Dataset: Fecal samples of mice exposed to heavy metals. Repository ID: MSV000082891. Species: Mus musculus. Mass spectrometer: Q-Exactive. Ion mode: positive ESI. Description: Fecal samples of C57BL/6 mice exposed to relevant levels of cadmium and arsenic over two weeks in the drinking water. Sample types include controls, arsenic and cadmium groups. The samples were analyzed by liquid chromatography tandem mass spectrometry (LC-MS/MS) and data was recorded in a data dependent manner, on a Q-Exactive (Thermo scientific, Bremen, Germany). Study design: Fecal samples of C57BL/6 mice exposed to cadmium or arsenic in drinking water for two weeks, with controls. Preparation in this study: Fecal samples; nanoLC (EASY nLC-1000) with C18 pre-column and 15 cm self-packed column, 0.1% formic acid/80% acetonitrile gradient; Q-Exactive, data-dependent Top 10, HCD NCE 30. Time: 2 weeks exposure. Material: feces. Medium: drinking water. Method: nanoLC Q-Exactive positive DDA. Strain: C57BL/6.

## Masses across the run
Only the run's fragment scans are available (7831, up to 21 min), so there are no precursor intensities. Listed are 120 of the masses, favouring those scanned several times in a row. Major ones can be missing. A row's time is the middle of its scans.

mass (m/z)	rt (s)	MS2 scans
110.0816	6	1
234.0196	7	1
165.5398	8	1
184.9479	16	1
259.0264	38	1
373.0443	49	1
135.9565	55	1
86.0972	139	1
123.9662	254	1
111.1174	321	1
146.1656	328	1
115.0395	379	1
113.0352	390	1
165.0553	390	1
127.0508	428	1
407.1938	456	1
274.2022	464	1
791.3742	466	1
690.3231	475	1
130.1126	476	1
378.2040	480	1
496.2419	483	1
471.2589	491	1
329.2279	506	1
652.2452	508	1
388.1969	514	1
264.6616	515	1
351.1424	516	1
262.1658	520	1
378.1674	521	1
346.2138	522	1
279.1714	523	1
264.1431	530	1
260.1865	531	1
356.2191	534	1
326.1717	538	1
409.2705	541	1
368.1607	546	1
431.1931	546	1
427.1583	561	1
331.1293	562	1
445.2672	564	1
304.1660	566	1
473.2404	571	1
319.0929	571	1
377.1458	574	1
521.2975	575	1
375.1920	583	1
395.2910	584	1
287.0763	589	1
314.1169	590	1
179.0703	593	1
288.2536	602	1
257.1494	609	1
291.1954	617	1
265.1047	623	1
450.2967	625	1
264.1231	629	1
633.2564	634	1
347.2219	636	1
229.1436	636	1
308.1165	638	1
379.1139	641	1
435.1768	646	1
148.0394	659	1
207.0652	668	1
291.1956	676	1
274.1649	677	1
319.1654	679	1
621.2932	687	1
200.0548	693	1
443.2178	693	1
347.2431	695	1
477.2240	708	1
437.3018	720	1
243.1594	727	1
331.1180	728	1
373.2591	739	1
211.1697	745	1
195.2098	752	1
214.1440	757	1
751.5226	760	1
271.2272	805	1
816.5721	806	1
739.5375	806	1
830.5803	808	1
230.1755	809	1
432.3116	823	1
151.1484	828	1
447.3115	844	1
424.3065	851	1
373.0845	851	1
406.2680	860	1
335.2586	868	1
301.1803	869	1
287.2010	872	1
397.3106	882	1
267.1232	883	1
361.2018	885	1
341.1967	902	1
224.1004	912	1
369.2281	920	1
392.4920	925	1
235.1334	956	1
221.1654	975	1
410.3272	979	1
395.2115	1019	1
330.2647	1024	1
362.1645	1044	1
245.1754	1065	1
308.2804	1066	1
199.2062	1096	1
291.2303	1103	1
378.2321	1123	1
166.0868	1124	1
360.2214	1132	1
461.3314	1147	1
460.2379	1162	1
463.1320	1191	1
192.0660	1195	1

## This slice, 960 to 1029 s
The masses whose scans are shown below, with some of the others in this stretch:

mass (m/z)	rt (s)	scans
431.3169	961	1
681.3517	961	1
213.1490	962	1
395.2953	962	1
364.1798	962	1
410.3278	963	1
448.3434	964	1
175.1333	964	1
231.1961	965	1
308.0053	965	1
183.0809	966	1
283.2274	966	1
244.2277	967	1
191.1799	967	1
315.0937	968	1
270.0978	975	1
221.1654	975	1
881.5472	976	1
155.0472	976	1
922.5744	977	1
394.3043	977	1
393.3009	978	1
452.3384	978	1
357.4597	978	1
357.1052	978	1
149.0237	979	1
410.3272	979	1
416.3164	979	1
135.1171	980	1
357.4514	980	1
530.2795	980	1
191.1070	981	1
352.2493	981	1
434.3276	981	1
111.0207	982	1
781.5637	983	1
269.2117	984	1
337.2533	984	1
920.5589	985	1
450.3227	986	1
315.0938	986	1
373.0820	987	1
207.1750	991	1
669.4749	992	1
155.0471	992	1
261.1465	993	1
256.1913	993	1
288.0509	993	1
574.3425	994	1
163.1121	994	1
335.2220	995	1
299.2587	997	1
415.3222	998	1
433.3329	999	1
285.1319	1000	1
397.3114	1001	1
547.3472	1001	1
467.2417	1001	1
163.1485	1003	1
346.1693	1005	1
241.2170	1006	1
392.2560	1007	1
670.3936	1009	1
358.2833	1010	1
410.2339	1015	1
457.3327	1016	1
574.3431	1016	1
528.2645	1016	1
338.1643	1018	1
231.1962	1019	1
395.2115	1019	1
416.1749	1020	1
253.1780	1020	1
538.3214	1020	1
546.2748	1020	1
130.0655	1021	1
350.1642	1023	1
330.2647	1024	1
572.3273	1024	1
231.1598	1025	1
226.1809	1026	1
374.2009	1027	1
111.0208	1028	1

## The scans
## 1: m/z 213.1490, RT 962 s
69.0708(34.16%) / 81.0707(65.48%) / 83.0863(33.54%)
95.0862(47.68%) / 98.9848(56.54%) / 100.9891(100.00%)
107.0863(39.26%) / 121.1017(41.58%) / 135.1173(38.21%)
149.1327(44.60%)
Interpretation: Neutral losses: CH2O2 + H2O to 149.1327. C12H21O3+; most likely C12H20O3 as [M+H]+. No structure assigned. Confidence 0.76.

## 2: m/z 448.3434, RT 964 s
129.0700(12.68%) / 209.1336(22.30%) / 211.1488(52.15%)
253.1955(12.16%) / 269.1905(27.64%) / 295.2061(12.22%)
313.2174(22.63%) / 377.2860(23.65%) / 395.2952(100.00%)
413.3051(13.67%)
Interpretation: Fragments: 395.2952 C27H39O2+, 211.1488 C16H19+. Best ion formula, uncertain: C27H46NO4+. Confidence 0.70. Class: Steroids and steroid derivatives.

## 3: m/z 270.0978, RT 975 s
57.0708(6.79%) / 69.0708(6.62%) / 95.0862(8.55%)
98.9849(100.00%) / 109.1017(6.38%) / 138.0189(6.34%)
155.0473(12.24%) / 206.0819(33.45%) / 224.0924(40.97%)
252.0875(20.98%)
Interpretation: Neutral losses: H2O to 252.0875, CH2O2 to 224.0924, CH2O2 + H2O to 206.0819. Fragment formulas: 252.0875 C12H14NO5+, 224.0924 C11H14NO4+, 206.0819 C11H12NO3+, 95.0862 C7H11+, 69.0708 C5H9+, 57.0708 C4H9+. C12H16NO6+; most likely C12H15NO6 as [M+H]+. No structure assigned. Some main peaks are unassigned, so the spectrum may be mixed.

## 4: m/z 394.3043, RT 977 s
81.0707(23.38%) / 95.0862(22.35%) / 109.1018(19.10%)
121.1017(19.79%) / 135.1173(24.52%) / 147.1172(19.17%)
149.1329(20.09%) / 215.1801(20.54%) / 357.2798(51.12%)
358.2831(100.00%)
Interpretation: Neutral losses: 2 H2O to 358.2831. Ion formula C24H41O4+; adduct and structure open. Confidence 0.97. Class: Steroids and steroid derivatives. The selected precursor is its M+1 isotope peak.

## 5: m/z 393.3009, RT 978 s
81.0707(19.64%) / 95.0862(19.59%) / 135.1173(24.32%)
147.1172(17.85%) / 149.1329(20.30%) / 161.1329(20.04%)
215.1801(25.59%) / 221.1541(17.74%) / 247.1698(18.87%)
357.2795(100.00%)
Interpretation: Neutral losses: 2 H2O to 357.2795. Peaks explained: 357.2795 C24H37O2+, 215.1801 C16H23+. Likely Deoxycholic acid, CC(CCC(=O)O)C1CCC2C3CCC4CC(O)CCC4(C)C3CC(O)C12C or a close isomer (C24H40O4, [M+H]+). Confidence 0.70. Class: Steroids and steroid derivatives.
Possible structures for C24H40O4 [M+H]+ (probability): Deoxycholic acid, CC(CCC(=O)O)C1CCC2C3CCC4CC(O)CCC4(C)C3CC(O)C12C (0.38) | Hyodeoxycholic acid, CC(CCC(=O)O)C1CCC2C3CC(O)C4CC(O)CCC4(C)C3CCC12C (0.11) | ChenoDeoxyCholic acid, CC(CCC(=O)O)C1CCC2C3C(O)CC4CC(O)CCC4(C)C3CCC12C (0.11) | CC(CCC(=O)O)C1CCC2C3CCC4CC(O)CCC4(C)C3C(O)CC12C (0.04) | none of these (0.36)

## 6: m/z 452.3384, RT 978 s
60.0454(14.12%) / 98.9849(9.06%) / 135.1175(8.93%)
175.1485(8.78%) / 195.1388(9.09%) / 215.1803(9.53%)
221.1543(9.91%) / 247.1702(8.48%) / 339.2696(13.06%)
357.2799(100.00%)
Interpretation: Peaks explained: 357.2799 C24H37O2+, 339.2696 C24H35O+, 221.1543 C14H21O2+. C26H46NO5+; most likely C26H42O5 as [M+NH4]+. No structure assigned. Confidence 0.91. Class: Steroids and steroid derivatives.
Possible structures for C26H42O5 [M+NH4]+ (probability): CC(=O)OC1CC2CC(O)CCC2(C)C2CCC3(C)C(C(C)CCC(=O)O)CCC3C12 (0.11) | CC(=O)OC1CCC2(C)C(CCC3C2CC(O)C2(C)C(C(C)CCC(=O)O)CCC32)C1 (0.10) | CC(=O)OC1CCC2(C)C(C1)CC(O)C1C2CCC2(C)C(C(C)CCC(=O)O)CCC12 (0.09) | CC(=O)OC1CC2C(CCC3CC(O)CCC32C)C2CCC(C(C)CCC(=O)O)C12C (0.05) | none of these (0.65)

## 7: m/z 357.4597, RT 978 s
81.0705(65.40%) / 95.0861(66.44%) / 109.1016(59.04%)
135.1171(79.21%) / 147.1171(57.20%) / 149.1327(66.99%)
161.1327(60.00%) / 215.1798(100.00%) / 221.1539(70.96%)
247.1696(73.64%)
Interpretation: Fragments with one fitting formula: 149.1327 C11H17+, 135.1171 C10H15+, 109.1016 C8H13+, 95.0861 C7H11+, 81.0705 C6H9+.

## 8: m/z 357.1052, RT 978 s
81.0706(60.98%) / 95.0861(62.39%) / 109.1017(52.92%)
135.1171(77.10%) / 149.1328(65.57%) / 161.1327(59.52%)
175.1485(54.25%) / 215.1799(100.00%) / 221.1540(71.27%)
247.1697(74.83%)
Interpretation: Fragments with one fitting formula: 149.1328 C11H17+, 135.1171 C10H15+, 109.1017 C8H13+, 95.0861 C7H11+, 81.0706 C6H9+.

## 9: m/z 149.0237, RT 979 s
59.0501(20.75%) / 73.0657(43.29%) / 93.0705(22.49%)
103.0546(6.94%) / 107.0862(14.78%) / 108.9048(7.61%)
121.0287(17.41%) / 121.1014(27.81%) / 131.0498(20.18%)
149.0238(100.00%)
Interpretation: Neutral losses: CO to 121.0287. Best ion formula, uncertain: C8H5O3+. This spectrum alone may not be enough to confirm it.

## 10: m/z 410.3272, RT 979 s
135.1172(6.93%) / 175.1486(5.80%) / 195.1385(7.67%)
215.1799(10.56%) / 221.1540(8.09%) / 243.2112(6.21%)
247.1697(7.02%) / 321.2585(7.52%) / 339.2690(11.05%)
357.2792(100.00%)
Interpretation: Appears at about the same time as scan 5, and the two masses fit one molecule, C24H40O4, as [M+H]+ there and [M+NH4]+ here. Without that clue: Fragment formulas: 357.2792 C24H37O2+, 339.2690 C24H35O+, 221.1540 C14H21O2+, 215.1799 C16H23+. [M+NH4]+ of C24H40O4: ChenoDeoxyCholic acid, CC(CCC(=O)O)C1CCC2C3C(O)CC4CC(O)CCC4(C)C3CCC12C, or an isomer much like it. Confidence 0.92. Class: Steroids and steroid derivatives.

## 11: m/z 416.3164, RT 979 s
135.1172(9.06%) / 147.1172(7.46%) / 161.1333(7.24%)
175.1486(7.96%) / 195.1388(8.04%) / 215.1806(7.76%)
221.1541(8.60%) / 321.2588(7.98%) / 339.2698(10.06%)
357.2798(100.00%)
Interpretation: Ion formula C26H42NO3+; adduct and structure open. Confidence 0.96. Class: Steroids and steroid derivatives.

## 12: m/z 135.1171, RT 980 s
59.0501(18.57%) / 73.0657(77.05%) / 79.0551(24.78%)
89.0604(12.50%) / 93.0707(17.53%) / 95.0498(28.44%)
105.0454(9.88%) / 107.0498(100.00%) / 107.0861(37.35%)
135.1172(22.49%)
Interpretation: Neutral losses: C2H4 to 107.0861, C3H6 to 93.0707, C4H8 to 79.0551. Fragments: 107.0861 C8H11+, 79.0551 C6H7+. Ion formula C10H15+; adduct and structure open. Some main peaks are unassigned, so the spectrum may be mixed.

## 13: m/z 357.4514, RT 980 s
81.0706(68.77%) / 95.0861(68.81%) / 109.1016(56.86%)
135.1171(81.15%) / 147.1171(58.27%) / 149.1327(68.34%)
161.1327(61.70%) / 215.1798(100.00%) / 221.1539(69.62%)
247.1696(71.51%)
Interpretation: Fragments with one fitting formula: 149.1327 C11H17+, 147.1171 C11H15+, 135.1171 C10H15+, 95.0861 C7H11+, 81.0706 C6H9+.

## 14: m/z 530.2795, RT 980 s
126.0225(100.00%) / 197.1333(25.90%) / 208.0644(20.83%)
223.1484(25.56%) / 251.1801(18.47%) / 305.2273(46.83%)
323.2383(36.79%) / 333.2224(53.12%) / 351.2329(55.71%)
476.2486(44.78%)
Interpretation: Assigned product ions: 351.2329 C24H31O2+, 333.2224 C24H29O+, 305.2273 C23H29+, 126.0225 C2H8NO3S+. C26H44NO8S+; most likely C26H43NO8S as [M+H]+. No structure assigned. Confidence 0.96. Class: Steroids and steroid derivatives.
Possible structures for C26H43NO8S [M+H]+ (probability): CC(C=CC(=O)NCCS(=O)(=O)O)C1CCC2C3C(O)C(O)C4CC(O)CCC4(C)C3CC(O)C12C (0.27) | CC(C=CC(=O)NCCS(=O)(=O)O)C1CCC2C3C(O)C(O)C4CC(O)C(O)CC4(C)C3CCC12C (in silico) (0.03) | none of these (0.70)

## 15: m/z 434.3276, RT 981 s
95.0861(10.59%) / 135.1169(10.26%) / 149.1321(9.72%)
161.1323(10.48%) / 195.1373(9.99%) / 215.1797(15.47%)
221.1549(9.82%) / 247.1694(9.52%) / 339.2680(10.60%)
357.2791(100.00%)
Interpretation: Fragment formulas: 357.2791 C24H37O2+, 215.1797 C16H23+, 95.0861 C7H11+. Best ion formula, uncertain: C26H44NO4+. Confidence 0.53.

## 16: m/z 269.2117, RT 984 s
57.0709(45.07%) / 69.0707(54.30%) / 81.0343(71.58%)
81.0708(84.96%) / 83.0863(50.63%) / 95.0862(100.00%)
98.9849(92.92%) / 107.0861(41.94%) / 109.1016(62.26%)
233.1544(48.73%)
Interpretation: Peaks explained: 95.0862 C7H11+, 81.0708 C6H9+, 81.0343 C5H5O+. Ion formula C16H29O3+; adduct and structure open. Confidence 0.98.

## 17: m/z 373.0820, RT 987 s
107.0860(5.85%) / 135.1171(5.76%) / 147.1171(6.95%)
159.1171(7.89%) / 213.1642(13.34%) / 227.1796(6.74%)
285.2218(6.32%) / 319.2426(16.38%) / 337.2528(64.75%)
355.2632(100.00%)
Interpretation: Fragments with one fitting formula: 159.1171 C12H15+, 147.1171 C11H15+, 135.1171 C10H15+, 107.0860 C8H11+.

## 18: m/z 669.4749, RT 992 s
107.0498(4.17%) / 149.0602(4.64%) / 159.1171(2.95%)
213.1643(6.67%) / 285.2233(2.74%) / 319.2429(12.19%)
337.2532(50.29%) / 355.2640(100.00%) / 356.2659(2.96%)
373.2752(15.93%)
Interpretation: Formula candidates: C41H65O7+, score 0.69. The first would be C41H64O7 as [M+H]+. If C41H65O7+: peaks explained: 373.2752 C24H37O3+, 355.2640 C24H35O2+, 337.2532 C24H33O+, 319.2429 C24H31+.

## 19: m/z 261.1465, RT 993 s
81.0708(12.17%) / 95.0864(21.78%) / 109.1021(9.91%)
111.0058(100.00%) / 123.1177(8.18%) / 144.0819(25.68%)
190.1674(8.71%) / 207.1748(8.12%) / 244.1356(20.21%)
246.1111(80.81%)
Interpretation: Best ion formula, uncertain: C14H22NaO3+. Confidence 0.61.

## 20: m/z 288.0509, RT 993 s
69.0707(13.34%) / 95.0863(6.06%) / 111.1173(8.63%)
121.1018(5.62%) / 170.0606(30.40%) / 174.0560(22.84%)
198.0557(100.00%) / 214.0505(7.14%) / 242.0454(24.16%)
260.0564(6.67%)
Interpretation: Neutral losses: CH2O2 to 242.0454. Assigned product ions: 198.0557 C12H8NO2+, 170.0606 C11H8NO+. C14H10NO6+; most likely C14H9NO6 as [M+H]+. No structure assigned. Confidence 0.75.

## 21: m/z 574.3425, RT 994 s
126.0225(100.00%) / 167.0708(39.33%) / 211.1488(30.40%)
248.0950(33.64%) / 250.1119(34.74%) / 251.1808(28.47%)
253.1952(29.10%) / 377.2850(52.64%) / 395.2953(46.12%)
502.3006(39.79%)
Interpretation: Fragment formulas: 502.3006 C29H44NO4S+, 395.2953 C27H39O2+, 377.2850 C27H37O+, 250.1119 C10H20NO4S+, 167.0708 C9H11O3+, 126.0225 C2H8NO3S+. Likely CC(CCC(O)C(C)C(=O)NCCS(=O)(=O)O)C1CCC2C3C(O)CC4CC(O)CCC4(C)C3CC(O)C12C or a close isomer (C29H51NO8S, [M+H]+). Confidence 0.76. Class: Steroids and steroid derivatives.

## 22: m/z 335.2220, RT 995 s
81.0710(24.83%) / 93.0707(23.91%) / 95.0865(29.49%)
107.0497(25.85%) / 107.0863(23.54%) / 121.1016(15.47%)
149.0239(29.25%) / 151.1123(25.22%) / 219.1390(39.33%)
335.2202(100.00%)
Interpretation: Fragments with one fitting formula: 121.1016 C9H13+, 107.0863 C8H11+, 95.0865 C7H11+, 93.0707 C7H9+, 81.0710 C6H9+. Formula candidates: C20H31O4+, score 0.88.

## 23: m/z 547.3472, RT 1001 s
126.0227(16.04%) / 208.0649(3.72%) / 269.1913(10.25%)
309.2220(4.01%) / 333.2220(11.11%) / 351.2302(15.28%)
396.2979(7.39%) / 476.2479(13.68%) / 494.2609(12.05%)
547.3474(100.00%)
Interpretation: No confident match or formula.

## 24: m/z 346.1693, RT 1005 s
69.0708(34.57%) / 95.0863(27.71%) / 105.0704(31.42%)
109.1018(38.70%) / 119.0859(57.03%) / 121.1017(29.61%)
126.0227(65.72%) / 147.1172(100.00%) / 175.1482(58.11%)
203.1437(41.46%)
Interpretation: Fragment formulas: 203.1437 C14H19O+, 175.1482 C13H19+, 147.1172 C11H15+, 126.0227 C2H8NO3S+, 119.0859 C9H11+, 109.1018 C8H13+. Best ion formula, uncertain: C16H28NO5S+. Confidence 0.63.

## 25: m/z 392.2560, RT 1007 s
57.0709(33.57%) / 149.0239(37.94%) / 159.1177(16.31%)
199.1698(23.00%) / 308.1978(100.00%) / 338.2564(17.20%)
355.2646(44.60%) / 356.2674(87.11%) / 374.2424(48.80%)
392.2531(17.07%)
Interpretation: Fragments with one fitting formula: 159.1177 C12H15+, 57.0709 C4H9+.

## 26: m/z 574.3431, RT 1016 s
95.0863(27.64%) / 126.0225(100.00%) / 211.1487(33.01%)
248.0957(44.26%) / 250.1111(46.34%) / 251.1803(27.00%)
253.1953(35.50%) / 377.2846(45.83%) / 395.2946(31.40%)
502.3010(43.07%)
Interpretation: Fragments: 502.3010 C29H44NO4S+, 377.2846 C27H37O+, 253.1953 C19H25+, 250.1111 C10H20NO4S+, 248.0957 C10H18NO4S+, 126.0225 C2H8NO3S+. Likely CC(CCC(O)C(C)C(=O)NCCS(=O)(=O)O)C1CCC2C3C(O)CC4CC(O)CCC4(C)C3CC(O)C12C or a close isomer (C29H51NO8S, [M+H]+). Confidence 0.77. Class: Steroids and steroid derivatives.

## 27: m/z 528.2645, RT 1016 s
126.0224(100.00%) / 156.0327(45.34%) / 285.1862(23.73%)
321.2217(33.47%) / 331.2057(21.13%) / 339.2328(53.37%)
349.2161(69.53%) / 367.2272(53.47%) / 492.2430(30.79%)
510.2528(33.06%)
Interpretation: Neutral losses: 2 H2O to 492.2430. Fragments: 367.2272 C24H31O3+, 349.2161 C24H29O2+, 339.2328 C23H31O2+, 321.2217 C23H29O+, 156.0327 C3H10NO4S+, 126.0224 C2H8NO3S+. C26H42NO8S+; most likely C26H41NO8S as [M+H]+. No structure assigned. Confidence 0.74. Class: Steroids and steroid derivatives.

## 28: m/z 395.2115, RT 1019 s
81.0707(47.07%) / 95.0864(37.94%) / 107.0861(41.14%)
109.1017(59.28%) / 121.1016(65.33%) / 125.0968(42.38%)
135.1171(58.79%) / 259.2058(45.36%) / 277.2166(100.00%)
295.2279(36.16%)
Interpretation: Fragments with one fitting formula: 135.1171 C10H15+, 125.0968 C8H13O+, 121.1016 C9H13+, 109.1017 C8H13+, 81.0707 C6H9+. Formula candidates: C19H31N4O3S+, score 0.09.

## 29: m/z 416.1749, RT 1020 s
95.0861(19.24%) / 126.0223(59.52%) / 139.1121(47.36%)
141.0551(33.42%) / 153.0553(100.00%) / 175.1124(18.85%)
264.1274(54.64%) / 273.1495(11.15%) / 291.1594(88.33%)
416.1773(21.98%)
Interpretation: Fragments with one fitting formula: 95.0861 C7H11+. Formula candidates: C19H30NO7S+, score 0.45.

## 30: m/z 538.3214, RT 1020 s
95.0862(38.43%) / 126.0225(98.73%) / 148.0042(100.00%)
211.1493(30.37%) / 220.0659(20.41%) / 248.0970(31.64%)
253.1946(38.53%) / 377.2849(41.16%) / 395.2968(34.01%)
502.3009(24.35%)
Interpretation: Appears at about the same time as scan 26, and together they fit one molecule, C29H51NO8S, as [M+H]+ there and [M+H-2H2O]+ here. So this ion is probably C29H48NO6S+.

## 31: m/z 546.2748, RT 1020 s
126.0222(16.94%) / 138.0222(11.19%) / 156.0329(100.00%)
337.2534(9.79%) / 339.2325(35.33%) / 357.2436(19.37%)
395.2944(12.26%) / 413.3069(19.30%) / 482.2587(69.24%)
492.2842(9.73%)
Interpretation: Neutral losses: CH2O2 + H2O to 482.2587. Assigned product ions: 482.2587 C25H40NO6S+, 339.2325 C23H31O2+, 156.0329 C3H10NO4S+. Best ion formula, uncertain: C26H44NO9S+. Confidence 0.58.

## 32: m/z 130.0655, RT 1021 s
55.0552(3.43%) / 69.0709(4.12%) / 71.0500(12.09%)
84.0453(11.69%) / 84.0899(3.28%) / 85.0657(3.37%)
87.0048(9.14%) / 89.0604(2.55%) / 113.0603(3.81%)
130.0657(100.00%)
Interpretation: Best ion formula, uncertain: C9H8N+.

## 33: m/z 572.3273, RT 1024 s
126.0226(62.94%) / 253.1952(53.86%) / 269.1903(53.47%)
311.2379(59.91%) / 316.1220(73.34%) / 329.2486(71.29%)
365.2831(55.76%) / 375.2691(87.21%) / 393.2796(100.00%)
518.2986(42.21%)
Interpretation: Neutral losses: 3 H2O to 518.2986. Fragments: 393.2796 C27H37O2+, 375.2691 C27H35O+, 329.2486 C22H33O2+, 316.1220 C14H22NO5S+, 311.2379 C22H31O+, 126.0226 C2H8NO3S+. C29H50NO8S+; most likely C29H49NO8S as [M+H]+. No structure assigned. Confidence 0.78. Class: Steroids and steroid derivatives.

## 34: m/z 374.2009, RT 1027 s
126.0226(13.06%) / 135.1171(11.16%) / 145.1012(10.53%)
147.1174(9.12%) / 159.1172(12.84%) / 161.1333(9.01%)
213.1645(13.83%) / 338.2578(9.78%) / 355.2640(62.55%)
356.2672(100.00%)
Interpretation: Best ion formula, uncertain: C18H32NO5S+. Another ion of the same compound would help confirm this. Some main peaks are unassigned, so the spectrum may be mixed.

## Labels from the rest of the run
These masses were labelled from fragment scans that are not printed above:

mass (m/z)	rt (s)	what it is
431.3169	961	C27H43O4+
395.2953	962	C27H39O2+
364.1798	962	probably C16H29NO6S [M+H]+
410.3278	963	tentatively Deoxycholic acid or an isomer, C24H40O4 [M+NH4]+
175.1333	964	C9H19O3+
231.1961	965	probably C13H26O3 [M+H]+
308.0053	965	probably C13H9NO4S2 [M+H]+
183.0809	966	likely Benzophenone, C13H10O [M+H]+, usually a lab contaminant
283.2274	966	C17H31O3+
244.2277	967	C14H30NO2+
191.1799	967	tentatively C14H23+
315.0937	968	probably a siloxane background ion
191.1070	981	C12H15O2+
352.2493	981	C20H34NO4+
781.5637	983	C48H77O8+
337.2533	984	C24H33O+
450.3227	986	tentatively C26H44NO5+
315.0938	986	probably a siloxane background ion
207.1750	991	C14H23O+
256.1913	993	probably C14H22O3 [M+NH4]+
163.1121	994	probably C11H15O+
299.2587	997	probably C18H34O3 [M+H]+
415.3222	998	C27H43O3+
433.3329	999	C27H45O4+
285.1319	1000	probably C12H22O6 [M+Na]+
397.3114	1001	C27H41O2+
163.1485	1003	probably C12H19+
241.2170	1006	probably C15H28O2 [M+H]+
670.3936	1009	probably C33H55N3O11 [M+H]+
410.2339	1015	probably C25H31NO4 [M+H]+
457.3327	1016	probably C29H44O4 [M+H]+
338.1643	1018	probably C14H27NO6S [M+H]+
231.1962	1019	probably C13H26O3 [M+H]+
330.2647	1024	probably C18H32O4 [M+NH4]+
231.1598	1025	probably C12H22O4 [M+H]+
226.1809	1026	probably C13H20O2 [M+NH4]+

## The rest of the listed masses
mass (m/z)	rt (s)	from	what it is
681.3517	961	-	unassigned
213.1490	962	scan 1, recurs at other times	probably C12H20O3 [M+H]+ (perhaps background, or a peak's tail)
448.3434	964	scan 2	tentatively C27H46NO4+
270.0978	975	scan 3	probably C12H15NO6 [M+H]+ (the spectrum may be mixed)
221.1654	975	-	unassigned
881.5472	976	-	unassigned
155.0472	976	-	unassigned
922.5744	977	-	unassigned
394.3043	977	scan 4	perhaps an isotope peak of C24H41O4+
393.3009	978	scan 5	likely Deoxycholic acid or an isomer, C24H40O4 [M+H]+
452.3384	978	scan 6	probably C26H42O5 [M+NH4]+
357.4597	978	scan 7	unassigned
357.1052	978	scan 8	unassigned
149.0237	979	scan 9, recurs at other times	tentatively C8H5O3+ (perhaps background, or a peak's tail)
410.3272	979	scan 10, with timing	ChenoDeoxyCholic acid or an isomer, C24H40O4 [M+NH4]+, though it may just be [M+NH4]+ of the molecule that gives 393.3009 (likely Deoxycholic acid or an isomer)
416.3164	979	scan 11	C26H42NO3+
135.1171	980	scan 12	probably C10H15+ (the spectrum may be mixed)
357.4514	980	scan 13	unassigned
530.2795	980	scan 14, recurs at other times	probably C26H43NO8S [M+H]+ (perhaps background, or a peak's tail)
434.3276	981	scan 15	tentatively C26H44NO4+
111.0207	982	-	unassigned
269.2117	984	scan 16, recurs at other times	C16H29O3+ (perhaps background, or a peak's tail)
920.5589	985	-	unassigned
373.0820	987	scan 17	unassigned
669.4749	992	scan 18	unassigned
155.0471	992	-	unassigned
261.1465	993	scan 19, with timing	probably [M+Na]+ of the molecule that gives 256.1913 (C14H22O3)
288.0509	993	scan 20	probably C14H9NO6 [M+H]+
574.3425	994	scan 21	likely CC(CCC(O)C(C)C(=O)NCCS(=O)(=O)O)C1CCC2C3C(O)CC4CC(O)CCC4(C)C3CC(O)C12C or an isomer, C29H51NO8S [M+H]+
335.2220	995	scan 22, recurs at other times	unassigned (perhaps background, or a peak's tail)
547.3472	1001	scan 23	unassigned
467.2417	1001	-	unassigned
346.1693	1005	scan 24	tentatively C16H28NO5S+
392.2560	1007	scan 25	unassigned
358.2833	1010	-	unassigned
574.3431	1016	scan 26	likely CC(CCC(O)C(C)C(=O)NCCS(=O)(=O)O)C1CCC2C3C(O)CC4CC(O)CCC4(C)C3CC(O)C12C or an isomer, C29H51NO8S [M+H]+
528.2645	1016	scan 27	probably C26H41NO8S [M+H]+
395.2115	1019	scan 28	unassigned
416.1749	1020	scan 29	unassigned
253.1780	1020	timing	probably [M+Na]+ of the molecule that gives 231.1962 (C13H26O3)
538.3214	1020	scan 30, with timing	probably [M+H-2H2O]+ of the molecule that gives 574.3431 (C29H51NO8S)
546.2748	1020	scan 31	tentatively C26H44NO9S+
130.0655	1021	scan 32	tentatively C9H8N+
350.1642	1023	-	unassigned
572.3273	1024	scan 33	probably C29H49NO8S [M+H]+
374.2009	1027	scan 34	tentatively C18H32NO5S+ (the spectrum may be mixed)
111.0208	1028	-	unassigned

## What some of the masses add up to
- At 993 s, 2 masses probably come from one molecule, C14H22O3: 256.1913 [M+NH4]+ and 261.1465 [M+Na]+.
- At 1016 s, 2 masses probably come from one molecule, likely CC(CCC(O)C(C)C(=O)NCCS(=O)(=O)O)C1CCC2C3C(O)CC4CC(O)CCC4(C)C3CC(O)C12C or an isomer (C29H51NO8S): 574.3431 [M+H]+ and 538.3214 [M+H-2H2O]+.
- At 1019 s, 2 masses probably come from one molecule, C13H26O3: 231.1962 [M+H]+ and 253.1780 [M+Na]+.